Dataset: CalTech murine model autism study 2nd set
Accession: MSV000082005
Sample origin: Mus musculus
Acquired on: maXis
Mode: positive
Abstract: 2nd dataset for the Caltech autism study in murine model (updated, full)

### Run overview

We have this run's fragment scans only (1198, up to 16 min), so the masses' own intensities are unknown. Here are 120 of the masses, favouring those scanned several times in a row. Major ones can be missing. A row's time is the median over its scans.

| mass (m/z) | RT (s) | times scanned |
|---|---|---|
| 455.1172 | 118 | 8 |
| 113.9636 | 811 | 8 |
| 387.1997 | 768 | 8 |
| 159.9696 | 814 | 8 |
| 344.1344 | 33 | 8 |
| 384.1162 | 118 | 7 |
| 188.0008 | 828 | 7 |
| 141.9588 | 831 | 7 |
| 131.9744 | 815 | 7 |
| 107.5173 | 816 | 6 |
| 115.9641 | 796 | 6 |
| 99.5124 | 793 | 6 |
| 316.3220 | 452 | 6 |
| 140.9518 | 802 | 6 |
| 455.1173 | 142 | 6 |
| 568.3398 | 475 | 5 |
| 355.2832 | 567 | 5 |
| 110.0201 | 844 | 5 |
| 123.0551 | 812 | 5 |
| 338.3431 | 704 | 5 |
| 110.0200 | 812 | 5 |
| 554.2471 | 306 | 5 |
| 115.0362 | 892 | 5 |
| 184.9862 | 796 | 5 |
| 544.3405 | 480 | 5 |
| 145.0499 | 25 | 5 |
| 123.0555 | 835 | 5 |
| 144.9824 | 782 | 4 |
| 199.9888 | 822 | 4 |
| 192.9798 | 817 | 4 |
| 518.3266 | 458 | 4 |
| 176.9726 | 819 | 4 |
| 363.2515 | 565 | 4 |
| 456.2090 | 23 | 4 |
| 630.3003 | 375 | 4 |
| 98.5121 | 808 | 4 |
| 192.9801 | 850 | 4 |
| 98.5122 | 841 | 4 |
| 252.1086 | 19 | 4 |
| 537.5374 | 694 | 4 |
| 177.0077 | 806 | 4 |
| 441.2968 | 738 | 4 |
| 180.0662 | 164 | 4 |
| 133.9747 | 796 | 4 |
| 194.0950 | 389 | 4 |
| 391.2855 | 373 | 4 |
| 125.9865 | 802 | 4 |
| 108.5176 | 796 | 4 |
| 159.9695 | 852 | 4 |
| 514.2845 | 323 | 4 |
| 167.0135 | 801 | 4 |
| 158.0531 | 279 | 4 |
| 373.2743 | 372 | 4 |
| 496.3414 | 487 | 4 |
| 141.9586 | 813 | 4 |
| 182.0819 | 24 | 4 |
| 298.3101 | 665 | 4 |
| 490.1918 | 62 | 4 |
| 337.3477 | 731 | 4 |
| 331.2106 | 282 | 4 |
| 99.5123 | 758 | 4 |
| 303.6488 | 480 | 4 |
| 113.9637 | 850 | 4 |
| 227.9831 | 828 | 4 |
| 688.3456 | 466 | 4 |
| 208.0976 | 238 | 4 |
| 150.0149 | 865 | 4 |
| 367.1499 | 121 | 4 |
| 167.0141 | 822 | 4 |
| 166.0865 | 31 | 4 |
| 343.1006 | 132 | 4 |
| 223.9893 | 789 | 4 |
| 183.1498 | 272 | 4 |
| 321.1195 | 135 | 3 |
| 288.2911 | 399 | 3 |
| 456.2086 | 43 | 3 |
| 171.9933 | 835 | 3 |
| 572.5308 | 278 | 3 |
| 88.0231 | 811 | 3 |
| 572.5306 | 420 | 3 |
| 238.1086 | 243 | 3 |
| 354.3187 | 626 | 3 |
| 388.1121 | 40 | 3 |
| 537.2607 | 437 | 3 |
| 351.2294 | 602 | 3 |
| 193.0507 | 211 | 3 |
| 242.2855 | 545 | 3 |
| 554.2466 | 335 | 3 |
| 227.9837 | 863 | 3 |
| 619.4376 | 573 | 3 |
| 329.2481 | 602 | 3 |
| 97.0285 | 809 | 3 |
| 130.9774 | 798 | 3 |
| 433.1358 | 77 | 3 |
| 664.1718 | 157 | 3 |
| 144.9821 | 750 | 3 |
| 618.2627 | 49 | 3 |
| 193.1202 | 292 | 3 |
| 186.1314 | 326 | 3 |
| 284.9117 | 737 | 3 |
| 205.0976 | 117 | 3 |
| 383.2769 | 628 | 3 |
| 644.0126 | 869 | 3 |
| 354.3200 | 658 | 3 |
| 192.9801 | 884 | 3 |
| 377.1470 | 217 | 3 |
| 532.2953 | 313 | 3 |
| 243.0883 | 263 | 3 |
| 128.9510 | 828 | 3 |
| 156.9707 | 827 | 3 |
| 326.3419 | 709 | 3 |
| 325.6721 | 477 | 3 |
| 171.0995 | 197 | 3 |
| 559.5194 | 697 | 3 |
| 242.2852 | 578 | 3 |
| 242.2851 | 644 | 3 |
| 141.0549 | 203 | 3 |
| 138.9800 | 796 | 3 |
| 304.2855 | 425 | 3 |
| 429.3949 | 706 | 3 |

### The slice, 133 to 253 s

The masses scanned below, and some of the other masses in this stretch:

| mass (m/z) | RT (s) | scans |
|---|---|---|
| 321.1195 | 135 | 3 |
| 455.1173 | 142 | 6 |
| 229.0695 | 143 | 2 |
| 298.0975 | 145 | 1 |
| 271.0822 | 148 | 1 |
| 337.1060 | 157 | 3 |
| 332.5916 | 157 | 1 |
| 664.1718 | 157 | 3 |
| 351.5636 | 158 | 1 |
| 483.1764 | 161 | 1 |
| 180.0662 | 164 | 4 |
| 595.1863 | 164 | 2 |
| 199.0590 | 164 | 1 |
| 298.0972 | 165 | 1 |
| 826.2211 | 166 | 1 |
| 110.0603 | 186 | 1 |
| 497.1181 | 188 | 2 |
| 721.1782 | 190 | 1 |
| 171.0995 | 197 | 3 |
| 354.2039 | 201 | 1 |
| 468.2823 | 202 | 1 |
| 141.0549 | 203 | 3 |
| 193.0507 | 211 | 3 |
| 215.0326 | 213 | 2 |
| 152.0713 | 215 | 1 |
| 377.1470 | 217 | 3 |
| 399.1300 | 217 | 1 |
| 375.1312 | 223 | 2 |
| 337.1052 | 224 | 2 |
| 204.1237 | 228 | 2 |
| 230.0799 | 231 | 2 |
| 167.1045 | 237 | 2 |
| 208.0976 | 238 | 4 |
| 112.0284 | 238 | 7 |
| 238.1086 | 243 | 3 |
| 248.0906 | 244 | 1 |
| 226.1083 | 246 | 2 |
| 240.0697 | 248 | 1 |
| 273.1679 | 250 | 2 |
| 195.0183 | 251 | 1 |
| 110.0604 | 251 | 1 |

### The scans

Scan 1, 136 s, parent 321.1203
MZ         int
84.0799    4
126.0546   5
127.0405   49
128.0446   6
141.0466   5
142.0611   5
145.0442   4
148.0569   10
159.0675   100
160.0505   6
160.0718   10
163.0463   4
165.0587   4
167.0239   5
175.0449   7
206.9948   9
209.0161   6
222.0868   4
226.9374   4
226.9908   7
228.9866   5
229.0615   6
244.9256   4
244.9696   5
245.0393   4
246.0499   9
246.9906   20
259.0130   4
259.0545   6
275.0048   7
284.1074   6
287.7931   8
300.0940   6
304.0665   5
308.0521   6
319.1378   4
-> Best ion formula, uncertain: C13H21O9+. This scan alone may not settle the call. Much of the strong signal is not assigned to this ion.

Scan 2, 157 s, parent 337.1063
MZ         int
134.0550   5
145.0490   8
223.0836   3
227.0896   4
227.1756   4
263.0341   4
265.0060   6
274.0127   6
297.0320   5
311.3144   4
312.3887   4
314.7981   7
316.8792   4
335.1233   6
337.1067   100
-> Best ion formula, uncertain: C18H18NaO5+. This ion alone may not settle the call.

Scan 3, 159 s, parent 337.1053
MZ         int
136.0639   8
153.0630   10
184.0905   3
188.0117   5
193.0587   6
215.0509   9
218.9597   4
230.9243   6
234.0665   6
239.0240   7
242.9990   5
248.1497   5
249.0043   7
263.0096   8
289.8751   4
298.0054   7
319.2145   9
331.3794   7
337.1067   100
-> The ion is C18H18NaO5+. This ion alone may not settle the call.

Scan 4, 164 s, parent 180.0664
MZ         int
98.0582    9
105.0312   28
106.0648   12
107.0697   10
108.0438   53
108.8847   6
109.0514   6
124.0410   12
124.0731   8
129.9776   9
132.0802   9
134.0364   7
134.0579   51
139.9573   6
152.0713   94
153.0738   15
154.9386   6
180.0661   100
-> C9H10NO3+; most likely C9H9NO3 as [M+H]+. No structure assigned. This scan alone may not settle the call. (p = 0.83).
Assigned peaks: 106.0648 C7H8N+ loss of C2H2O3; 108.0438 C6H6NO+ loss of C3H4O2; 152.0713 C8H10NO2+ loss of CO; 180.0661 C9H10NO3+ precursor

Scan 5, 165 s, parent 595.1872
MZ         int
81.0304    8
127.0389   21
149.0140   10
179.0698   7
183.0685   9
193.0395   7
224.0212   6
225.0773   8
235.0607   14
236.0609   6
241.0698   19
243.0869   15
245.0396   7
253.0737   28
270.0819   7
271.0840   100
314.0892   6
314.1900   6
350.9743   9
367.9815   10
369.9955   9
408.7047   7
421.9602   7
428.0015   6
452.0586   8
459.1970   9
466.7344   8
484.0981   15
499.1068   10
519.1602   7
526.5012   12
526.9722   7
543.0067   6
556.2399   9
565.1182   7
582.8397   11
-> Best ion formula, uncertain: C24H35O17+. This scan alone may not settle the call. Much of the strong signal is not assigned to this ion.

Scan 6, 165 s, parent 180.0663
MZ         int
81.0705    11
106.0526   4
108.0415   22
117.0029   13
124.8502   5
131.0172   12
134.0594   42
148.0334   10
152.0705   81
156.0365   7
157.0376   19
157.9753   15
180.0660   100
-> C9H10NO3+; most likely C9H9NO3 as [M+H]+. No structure assigned. This scan alone may not settle the call. (p = 0.84).
Assigned peaks: 81.0705 C6H9+ loss of C3HNO3; 134.0594 C8H8NO+ loss of CH2O2; 152.0705 C8H10NO2+ loss of CO; 180.0660 C9H10NO3+ precursor

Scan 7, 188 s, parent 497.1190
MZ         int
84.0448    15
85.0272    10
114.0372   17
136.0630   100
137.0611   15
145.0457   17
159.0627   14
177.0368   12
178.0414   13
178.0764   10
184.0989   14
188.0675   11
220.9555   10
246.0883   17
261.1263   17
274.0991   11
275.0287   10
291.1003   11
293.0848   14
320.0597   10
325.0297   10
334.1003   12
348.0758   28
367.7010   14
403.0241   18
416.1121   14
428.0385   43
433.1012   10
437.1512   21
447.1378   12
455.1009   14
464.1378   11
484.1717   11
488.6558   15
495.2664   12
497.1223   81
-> Best ion formula, uncertain: C18H22N6O9P+. This scan alone may not settle the call. (p = 0.72).
Assigned peaks: 84.0448 C4H6NO+; 137.0611 C8H9O2+; 497.1223 C18H22N6O9P+ precursor
Ranked candidates for C18H21N6O9P [M+H]+: 2-Amino-3-hydroxy-4-methylbenzoyl-AMP, Cc1ccc(C(=O)OP(=O)(O)OCC2OC(n3cnc4c(N)ncnc43)C(O)C2O)c(N)c1O, p=0.30; Cc1ncc(COP(=O)(O)OC2C(CO)OC(n3cnc4c(N)ncnc43)C2O)c(C=O)c1O, p=0.05; other, p=0.65

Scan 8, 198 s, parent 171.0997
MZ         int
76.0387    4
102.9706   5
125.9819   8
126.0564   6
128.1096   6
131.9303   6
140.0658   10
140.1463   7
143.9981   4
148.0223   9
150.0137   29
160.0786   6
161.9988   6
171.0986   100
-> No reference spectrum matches. No formula scored well.

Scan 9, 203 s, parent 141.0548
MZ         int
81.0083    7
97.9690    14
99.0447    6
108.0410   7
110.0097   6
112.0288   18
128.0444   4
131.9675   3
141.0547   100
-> Best ion formula, uncertain: C7H9O3+. This scan alone may not settle the call.

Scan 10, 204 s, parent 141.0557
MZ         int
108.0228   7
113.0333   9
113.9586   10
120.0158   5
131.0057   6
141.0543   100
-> Best ion formula, uncertain: C7H9O3+. This scan alone may not settle the call.

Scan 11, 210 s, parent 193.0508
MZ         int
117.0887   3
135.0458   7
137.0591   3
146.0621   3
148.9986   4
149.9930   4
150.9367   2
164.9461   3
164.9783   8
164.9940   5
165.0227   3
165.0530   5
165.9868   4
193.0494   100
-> The ion is C10H9O4+. This scan alone may not settle the call.

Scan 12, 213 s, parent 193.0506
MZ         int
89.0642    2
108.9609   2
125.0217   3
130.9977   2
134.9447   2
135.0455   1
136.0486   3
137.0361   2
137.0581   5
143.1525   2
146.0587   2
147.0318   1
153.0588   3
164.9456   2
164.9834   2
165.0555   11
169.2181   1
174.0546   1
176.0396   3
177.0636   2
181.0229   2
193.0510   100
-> The ion is C10H9O4+. This scan alone may not settle the call.

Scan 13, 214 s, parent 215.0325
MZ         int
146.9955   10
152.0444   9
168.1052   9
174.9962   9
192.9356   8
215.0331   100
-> Best ion formula, uncertain: C10H8NaO4+. This ion alone may not settle the call.

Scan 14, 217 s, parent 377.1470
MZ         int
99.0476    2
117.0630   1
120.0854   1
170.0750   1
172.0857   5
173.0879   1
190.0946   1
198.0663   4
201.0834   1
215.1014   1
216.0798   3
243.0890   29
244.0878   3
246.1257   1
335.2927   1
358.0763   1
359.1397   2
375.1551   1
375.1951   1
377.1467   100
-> Tentatively Riboflavin, Cc1cc2nc3c(=O)[nH]c(=O)nc-3n(CC(O)C(O)C(O)CO)c2cc1C (C17H20N4O6, [M+H]+). (p = 0.55). Class: Pteridines and derivatives.
Assigned peaks: 198.0663 C11H8N3O+; 216.0798 C16H10N+; 243.0890 C12H11N4O2+; 244.0878 C16H10N3+; 377.1467 C17H21N4O6+ precursor
Ranked candidates for C17H20N4O6 [M+H]+: Riboflavin, Cc1cc2nc3c(=O)[nH]c(=O)nc-3n(CC(O)C(O)C(O)CO)c2cc1C, p=0.55; other, p=0.45

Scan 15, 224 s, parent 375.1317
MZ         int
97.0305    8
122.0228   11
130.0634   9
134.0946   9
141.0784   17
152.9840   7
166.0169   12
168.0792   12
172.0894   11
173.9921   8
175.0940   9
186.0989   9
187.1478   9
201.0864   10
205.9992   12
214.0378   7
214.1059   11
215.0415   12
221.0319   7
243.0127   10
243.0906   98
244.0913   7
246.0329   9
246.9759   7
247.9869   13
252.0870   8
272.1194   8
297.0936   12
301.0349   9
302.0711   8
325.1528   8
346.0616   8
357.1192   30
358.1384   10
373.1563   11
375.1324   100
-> Best ion formula, uncertain: C17H19N4O6+. (p = 0.58).
Assigned peaks: 168.0792 C9H12O3+•; 172.0894 C12H12O+•; 187.1478 C14H19+; 201.0864 C8H13N2O4+; 214.1059 C8H14N4O3+•; 215.0415 C6H7N4O5+; 221.0319 C8H5N4O4+; 243.0906 C14H13NO3+•; 252.0870 C12H14NO5+; 357.1192 C17H17N4O5+ loss of H2O; 375.1324 C17H19N4O6+ precursor
Ranked candidates for C17H18N4O6 [M+H]+: Vitamin B2 aldehyde, Cc1cc2nc3c(=O)[nH]c(=O)nc-3n(CC(O)C(O)C(O)C=O)c2cc1C, p=0.31; Cc1cc2nc3c(=O)[nH]c(=O)nc-3n(CC3OC(O)C(O)C3O)c2cc1C, p=0.04; 1-(a-ribofuranosyl)-lumichrome, Cc1cc2nc3c(=O)[nH]c(=O)n(C4OC(CO)C(O)C4O)c3nc2cc1C, p=0.04; other, p=0.61

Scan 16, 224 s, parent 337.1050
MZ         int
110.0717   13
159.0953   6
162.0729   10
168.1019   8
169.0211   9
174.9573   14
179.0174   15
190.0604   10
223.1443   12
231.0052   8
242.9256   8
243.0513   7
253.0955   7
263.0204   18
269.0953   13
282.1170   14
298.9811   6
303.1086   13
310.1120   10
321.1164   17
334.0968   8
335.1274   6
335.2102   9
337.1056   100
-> Best ion formula, uncertain: C20H17O5+. This scan alone may not settle the call.

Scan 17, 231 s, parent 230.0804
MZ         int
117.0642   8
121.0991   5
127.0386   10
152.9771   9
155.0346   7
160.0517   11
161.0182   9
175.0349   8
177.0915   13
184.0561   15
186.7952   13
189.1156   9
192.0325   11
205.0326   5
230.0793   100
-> Best ion formula, uncertain: C11H13NNaO3+. This ion alone may not settle the call.

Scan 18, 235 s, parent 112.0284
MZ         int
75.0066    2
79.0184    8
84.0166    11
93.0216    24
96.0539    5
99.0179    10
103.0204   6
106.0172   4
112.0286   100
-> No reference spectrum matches. No formula scored well.

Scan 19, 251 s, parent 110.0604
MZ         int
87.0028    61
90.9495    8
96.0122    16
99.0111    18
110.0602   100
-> Best ion formula, uncertain: C6H8NO+.

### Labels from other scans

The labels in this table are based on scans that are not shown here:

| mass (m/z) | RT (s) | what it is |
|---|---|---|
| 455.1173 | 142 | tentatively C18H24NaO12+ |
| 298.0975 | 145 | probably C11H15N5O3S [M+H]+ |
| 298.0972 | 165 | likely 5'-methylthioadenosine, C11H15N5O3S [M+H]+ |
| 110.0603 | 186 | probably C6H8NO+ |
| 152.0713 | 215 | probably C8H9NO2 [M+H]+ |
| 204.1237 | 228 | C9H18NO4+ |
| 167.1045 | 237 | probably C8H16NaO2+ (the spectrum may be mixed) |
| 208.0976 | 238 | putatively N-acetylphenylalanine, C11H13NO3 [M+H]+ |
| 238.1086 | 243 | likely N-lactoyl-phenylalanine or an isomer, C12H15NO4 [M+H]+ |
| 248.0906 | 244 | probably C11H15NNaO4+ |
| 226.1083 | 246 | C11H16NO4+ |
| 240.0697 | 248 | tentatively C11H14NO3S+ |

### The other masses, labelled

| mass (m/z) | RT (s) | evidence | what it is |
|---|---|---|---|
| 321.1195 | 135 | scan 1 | tentatively C13H21O9+ (the spectrum may be mixed) |
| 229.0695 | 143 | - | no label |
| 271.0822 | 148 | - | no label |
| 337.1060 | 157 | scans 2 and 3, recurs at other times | tentatively C18H18NaO5+ (perhaps background, or a peak's tail) |
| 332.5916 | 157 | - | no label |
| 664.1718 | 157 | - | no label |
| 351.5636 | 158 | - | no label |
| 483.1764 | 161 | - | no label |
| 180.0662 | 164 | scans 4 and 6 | probably C9H9NO3 [M+H]+ |
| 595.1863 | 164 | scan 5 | tentatively C24H35O17+ (the spectrum may be mixed) |
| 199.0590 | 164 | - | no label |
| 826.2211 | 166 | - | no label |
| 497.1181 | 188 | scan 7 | tentatively C18H22N6O9P+ |
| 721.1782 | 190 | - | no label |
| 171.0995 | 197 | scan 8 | no label |
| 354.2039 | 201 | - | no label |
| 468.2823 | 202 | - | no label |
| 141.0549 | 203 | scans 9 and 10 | tentatively C7H9O3+ |
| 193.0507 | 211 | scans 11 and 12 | probably C10H9O4+ |
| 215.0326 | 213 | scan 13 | tentatively C10H8NaO4+ |
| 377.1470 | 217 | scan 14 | tentatively Riboflavin, C17H20N4O6 [M+H]+ |
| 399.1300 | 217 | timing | probably [M+Na]+ of the molecule that gives 377.1470 (tentatively Riboflavin) |
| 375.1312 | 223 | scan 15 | tentatively C17H19N4O6+ |
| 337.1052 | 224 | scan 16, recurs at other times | tentatively C20H17O5+ (perhaps background, or a peak's tail) |
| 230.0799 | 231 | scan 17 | tentatively C11H13NNaO3+ |
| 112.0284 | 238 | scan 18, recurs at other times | no label (perhaps background, or a peak's tail) |
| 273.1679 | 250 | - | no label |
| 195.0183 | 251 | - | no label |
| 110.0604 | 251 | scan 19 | tentatively C6H8NO+ |

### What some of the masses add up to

- At 217 s, 2 masses probably come from one molecule, tentatively Riboflavin (C17H20N4O6): 377.1470 [M+H]+ and 399.1300 [M+Na]+.